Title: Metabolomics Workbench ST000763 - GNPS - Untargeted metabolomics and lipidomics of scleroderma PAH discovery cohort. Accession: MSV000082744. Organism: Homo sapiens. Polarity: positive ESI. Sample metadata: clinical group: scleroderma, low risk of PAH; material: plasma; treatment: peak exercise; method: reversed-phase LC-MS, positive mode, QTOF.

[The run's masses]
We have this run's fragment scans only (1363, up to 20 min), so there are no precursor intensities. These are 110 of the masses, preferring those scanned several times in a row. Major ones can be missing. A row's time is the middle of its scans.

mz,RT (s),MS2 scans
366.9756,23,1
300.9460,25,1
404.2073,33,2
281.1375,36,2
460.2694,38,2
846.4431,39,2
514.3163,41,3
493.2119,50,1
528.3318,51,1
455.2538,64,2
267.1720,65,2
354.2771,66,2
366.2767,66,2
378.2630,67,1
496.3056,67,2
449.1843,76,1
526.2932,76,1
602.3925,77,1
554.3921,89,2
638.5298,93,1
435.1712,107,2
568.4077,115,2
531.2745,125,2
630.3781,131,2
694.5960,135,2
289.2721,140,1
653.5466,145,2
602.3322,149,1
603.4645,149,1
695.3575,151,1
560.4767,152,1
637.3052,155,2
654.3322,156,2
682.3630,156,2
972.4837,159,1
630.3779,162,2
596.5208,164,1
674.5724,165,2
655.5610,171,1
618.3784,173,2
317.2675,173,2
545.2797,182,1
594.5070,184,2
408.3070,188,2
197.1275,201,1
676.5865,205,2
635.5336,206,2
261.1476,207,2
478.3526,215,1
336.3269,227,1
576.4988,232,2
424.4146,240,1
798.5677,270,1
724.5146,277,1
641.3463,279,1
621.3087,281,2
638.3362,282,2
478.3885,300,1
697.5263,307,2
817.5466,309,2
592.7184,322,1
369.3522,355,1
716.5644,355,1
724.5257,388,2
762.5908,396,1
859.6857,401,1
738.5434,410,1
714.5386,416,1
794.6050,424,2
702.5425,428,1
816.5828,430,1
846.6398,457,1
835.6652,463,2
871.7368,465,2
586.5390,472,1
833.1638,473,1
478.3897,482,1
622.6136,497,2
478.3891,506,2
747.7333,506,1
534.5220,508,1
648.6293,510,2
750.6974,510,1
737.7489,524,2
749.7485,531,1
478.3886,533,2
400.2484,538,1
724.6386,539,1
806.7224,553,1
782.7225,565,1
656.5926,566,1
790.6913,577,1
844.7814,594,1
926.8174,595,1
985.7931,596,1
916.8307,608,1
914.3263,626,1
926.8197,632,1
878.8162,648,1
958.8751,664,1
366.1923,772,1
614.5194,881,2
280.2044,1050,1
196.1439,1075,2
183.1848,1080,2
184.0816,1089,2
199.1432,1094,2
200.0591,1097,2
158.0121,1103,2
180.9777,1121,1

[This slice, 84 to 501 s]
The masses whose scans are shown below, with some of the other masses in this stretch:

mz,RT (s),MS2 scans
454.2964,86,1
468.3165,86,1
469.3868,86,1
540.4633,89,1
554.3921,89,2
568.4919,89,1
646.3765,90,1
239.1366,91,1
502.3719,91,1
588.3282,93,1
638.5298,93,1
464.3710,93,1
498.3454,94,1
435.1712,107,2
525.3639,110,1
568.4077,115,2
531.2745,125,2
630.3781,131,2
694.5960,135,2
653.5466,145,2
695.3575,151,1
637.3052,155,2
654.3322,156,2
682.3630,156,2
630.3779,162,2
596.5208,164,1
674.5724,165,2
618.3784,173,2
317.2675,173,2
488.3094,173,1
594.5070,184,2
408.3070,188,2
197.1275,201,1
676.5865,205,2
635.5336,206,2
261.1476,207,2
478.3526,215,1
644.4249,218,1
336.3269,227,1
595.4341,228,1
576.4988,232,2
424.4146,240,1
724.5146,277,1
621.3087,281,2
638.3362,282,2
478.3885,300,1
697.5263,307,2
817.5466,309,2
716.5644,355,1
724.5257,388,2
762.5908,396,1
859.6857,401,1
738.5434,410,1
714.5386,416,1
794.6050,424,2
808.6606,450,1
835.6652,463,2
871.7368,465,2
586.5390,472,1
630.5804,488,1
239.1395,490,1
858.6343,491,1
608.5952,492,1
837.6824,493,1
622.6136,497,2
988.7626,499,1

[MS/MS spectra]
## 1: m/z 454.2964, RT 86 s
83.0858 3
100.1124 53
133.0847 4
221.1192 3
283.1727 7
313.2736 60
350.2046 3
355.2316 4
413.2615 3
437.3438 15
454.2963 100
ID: Formula candidates: C25H44NO4S+, score 0.11. Low-mass fragments fit 100.1124 C6H14N+.

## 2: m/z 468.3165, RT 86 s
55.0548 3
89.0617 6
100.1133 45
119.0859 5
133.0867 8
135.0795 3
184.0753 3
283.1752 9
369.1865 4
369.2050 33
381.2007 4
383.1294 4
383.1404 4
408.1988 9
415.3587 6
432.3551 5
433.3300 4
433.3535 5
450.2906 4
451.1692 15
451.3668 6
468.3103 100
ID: Low-mass fragments fit 133.0867 C6H13O3+, 119.0859 C9H11+, 55.0548 C4H7+. Possible markers: 133.0867 (polyethylene glycol unit).

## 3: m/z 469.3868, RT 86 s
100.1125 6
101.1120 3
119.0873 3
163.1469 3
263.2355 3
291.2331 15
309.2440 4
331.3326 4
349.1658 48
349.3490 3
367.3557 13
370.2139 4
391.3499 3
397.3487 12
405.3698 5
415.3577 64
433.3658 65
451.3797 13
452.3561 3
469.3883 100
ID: Precursor loses 2 H2O to 433.3658. Low-mass fragments fit 100.1125 C6H14N+.

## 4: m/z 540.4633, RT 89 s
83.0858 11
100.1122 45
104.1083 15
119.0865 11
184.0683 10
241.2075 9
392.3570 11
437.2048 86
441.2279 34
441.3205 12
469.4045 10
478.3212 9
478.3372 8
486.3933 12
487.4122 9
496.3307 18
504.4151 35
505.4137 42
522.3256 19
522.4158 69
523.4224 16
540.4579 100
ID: Tentative composition C32H62NO5+. The call may need more than this one scan.

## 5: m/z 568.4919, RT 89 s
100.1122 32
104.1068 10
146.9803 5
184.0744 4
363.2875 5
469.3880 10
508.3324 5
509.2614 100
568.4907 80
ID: Low-mass fragments fit 104.1068 C5H14NO+, 100.1122 C6H14N+.

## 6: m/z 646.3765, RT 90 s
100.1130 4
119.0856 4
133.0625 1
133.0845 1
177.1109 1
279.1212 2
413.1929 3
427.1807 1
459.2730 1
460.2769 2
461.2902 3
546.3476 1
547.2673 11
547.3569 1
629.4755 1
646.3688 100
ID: Low-mass fragments fit 119.0856 C9H11+, 100.1130 C6H14N+.

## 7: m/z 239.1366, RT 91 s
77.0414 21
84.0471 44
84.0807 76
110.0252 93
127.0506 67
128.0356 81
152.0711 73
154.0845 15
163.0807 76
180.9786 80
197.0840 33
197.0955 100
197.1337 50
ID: Low-mass fragments fit 84.0807 C5H10N+. Possible markers: 84.0807 (lysine or pipecolate immonium).

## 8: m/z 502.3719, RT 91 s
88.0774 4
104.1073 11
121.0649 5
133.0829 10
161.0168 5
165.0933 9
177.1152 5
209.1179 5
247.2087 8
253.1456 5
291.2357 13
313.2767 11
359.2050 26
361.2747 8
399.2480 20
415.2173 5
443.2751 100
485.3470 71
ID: Tentative composition C27H52NO7+.

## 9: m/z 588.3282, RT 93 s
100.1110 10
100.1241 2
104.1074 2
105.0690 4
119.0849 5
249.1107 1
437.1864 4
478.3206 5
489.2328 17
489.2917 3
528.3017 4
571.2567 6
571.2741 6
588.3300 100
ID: Low-mass fragments fit 119.0849 C9H11+, 104.1074 C5H14NO+.

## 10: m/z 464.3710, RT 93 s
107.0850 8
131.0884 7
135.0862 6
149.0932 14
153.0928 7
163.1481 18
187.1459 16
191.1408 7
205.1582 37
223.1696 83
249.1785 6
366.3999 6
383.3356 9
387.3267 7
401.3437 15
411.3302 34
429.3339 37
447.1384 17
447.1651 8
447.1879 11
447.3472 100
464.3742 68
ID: Formula candidates: C28H50NO4+, score 0.47; C26H51NNaO4+, score 0.10. Precursor loses H2O + NH3 to 429.3339. Low-mass fragments fit 163.1481 C12H19+, 107.0850 C8H11+.

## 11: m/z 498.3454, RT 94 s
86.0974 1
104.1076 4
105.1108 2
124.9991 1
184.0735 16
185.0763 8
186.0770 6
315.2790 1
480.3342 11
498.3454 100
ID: Tentative composition C24H51NO7P+. The selected precursor is its M+2 isotope peak.

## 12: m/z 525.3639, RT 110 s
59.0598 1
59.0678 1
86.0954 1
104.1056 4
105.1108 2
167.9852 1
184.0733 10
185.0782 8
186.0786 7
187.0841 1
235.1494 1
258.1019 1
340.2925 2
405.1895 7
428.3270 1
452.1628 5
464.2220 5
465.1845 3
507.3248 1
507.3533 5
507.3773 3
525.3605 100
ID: Precursor loses H2O to 507.3533. Low-mass fragments fit 59.0598 C2H7N2+.

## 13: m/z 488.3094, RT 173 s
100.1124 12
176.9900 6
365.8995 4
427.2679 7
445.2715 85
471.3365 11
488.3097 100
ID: Tentative composition C23H48NNaO6P+. Class: Glycerophospholipids.
Fragment ions:
  m/z 100.1124 C6H14N+
  m/z 445.2715 C21H43NaO6P+ (loss of C2H5N)
  m/z 488.3097 precursor

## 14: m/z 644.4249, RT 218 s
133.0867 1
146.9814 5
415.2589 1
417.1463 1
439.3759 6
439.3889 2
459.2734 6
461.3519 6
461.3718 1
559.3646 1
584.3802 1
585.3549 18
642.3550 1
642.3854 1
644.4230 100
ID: C32H64NNaO8P+; most likely C32H64NO8P as [M+Na]+. No structure assigned. Class: Glycerophospholipids.
Fragment ions:
  m/z 146.9814 C2H5NaO4P+
  m/z 585.3549 C29H55NaO8P+ (loss of C3H9N)
  m/z 644.4230 precursor

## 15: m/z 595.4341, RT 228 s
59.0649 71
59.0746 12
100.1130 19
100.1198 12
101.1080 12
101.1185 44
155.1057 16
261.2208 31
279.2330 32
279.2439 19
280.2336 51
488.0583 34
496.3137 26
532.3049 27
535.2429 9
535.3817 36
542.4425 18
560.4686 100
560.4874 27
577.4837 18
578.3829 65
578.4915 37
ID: Low-mass fragments fit 101.1080 C5H13N2+, 100.1130 C6H14N+.

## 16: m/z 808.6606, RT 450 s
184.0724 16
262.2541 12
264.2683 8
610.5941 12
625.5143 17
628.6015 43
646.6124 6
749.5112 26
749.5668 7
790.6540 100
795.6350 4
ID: Tentatively the lipid HexCer 42:3;O2 (C48H89NO8, [M+H]+).
Fragment ions:
  m/z 262.2541 C18H32N+
  m/z 264.2683 C18H34N+
  m/z 610.5941 C42H76NO+
  m/z 628.6015 C42H78NO2+
  m/z 646.6124 C42H80NO3+
  m/z 790.6540 C48H88NO7+ (loss of H2O)

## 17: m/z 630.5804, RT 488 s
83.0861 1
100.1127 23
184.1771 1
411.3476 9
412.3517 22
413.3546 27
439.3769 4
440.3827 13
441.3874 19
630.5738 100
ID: Low-mass fragments fit 100.1127 C6H14N+, 83.0861 C6H11+.

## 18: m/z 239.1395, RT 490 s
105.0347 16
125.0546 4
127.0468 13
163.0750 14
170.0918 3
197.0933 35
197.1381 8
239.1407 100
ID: Precursor loses C3H6 to 197.0933.

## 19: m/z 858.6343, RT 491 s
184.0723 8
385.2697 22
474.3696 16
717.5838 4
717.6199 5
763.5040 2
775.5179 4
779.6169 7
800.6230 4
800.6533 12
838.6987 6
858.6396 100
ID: Tentative composition C51H89NO7P+.
Fragment ions:
  m/z 385.2697 C18H42O6P+
  m/z 474.3696 C26H53NO4P+
  m/z 717.6199 C49H81O3+
  m/z 858.6396 precursor

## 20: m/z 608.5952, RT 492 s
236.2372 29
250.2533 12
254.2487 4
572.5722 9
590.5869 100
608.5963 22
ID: Tentatively the lipid Cer 39:1;O2 (C39H77NO3, [M+H]+).
Fragment ions:
  m/z 236.2372 C16H30N+
  m/z 250.2533 C17H32N+
  m/z 254.2487 C16H32NO+
  m/z 590.5869 C39H76NO2+ (loss of H2O)
  m/z 608.5963 precursor

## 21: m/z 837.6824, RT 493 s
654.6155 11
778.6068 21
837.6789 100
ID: Likely the lipid SM 42:1;O2 (C47H95N2O6P, [M+Na]+).
Fragment ions:
  m/z 778.6068 C44H86NNaO6P+ (loss of C3H9N)
  m/z 837.6789 precursor

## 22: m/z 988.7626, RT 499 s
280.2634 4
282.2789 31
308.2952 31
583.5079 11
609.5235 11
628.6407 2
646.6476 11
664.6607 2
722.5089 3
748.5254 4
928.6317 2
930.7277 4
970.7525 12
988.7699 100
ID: Likely the lipid Hex2Cer 43:1;O2 (C55H105NO13, [M+H]+).
Fragment ions:
  m/z 280.2634 C18H34NO+
  m/z 282.2789 C18H36NO+
  m/z 308.2952 C20H38NO+
  m/z 628.6407 C43H82NO+
  m/z 646.6476 C43H84NO2+
  m/z 664.6607 C43H86NO3+
  m/z 722.5089 C37H72NO12+
  m/z 930.7277 C52H100NO12+ (loss of C3H6O)
  m/z 970.7525 C55H104NO12+ (loss of H2O)
  m/z 988.7699 precursor

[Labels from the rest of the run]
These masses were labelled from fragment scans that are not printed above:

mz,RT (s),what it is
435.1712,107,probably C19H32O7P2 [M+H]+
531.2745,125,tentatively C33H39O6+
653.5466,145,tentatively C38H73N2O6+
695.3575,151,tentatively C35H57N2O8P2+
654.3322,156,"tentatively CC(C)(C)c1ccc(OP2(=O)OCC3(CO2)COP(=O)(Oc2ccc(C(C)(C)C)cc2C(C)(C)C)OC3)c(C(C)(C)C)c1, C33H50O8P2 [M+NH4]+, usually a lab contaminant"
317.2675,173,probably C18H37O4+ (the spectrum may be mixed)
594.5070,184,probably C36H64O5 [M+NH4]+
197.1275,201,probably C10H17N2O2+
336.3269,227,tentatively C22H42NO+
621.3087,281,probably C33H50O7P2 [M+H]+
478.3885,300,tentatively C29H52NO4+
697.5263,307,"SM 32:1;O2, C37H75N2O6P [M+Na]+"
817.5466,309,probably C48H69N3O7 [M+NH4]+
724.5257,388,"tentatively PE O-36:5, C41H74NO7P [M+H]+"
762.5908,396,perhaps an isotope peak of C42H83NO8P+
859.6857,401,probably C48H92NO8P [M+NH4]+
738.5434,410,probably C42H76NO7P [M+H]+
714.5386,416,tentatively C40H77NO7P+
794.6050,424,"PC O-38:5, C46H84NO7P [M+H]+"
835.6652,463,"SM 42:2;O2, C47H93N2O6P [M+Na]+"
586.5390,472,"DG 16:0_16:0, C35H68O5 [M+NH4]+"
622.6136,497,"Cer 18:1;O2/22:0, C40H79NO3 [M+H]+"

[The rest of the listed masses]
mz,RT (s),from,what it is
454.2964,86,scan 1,unassigned
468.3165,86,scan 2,unassigned
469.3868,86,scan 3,unassigned
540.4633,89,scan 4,tentatively C32H62NO5+
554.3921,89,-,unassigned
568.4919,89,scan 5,unassigned
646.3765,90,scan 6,unassigned
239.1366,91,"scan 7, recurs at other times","unassigned (perhaps background, or a peak's tail)"
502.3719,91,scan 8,tentatively C27H52NO7+
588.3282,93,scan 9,unassigned
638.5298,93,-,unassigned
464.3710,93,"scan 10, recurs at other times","unassigned (perhaps background, or a peak's tail)"
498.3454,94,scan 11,perhaps an isotope peak of C24H51NO7P+
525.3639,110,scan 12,unassigned
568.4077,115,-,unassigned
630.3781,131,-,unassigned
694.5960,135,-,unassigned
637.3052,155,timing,"probably [M+H]+ of the molecule that gives 654.3322 (C33H50O8P2), usually a lab contaminant"
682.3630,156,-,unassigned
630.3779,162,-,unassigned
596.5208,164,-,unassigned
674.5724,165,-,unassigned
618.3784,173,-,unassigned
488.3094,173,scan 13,tentatively C23H48NNaO6P+
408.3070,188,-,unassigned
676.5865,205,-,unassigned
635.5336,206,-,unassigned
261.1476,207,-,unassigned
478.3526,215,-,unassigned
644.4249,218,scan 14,probably C32H64NO8P [M+Na]+
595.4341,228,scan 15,unassigned
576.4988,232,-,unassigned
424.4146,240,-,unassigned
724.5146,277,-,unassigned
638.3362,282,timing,probably [M+NH4]+ of the molecule that gives 621.3087 (C33H50O7P2)
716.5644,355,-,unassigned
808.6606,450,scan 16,"tentatively HexCer 42:3;O2, C48H89NO8 [M+H]+"
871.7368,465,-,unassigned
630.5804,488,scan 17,unassigned
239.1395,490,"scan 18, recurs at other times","unassigned (perhaps background, or a peak's tail)"
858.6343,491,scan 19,tentatively C51H89NO7P+
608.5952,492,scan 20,"tentatively Cer 39:1;O2, C39H77NO3 [M+H]+"
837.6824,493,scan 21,"likely SM 42:1;O2, C47H95N2O6P [M+Na]+"
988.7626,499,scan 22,"likely Hex2Cer 43:1;O2, C55H105NO13 [M+H]+"

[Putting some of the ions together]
- At 156 s, 2 masses probably come from one molecule, tentatively CC(C)(C)c1ccc(OP2(=O)OCC3(CO2)COP(=O)(Oc2ccc(C(C)(C)C)cc2C(C)(C)C)OC3)c(C(C)(C)C)c1 (C33H50O8P2), usually a lab contaminant: 654.3322 [M+NH4]+ and 637.3052 [M+H]+.
- At 281 s, 2 masses probably come from one molecule, C33H50O7P2: 621.3087 [M+H]+ and 638.3362 [M+NH4]+.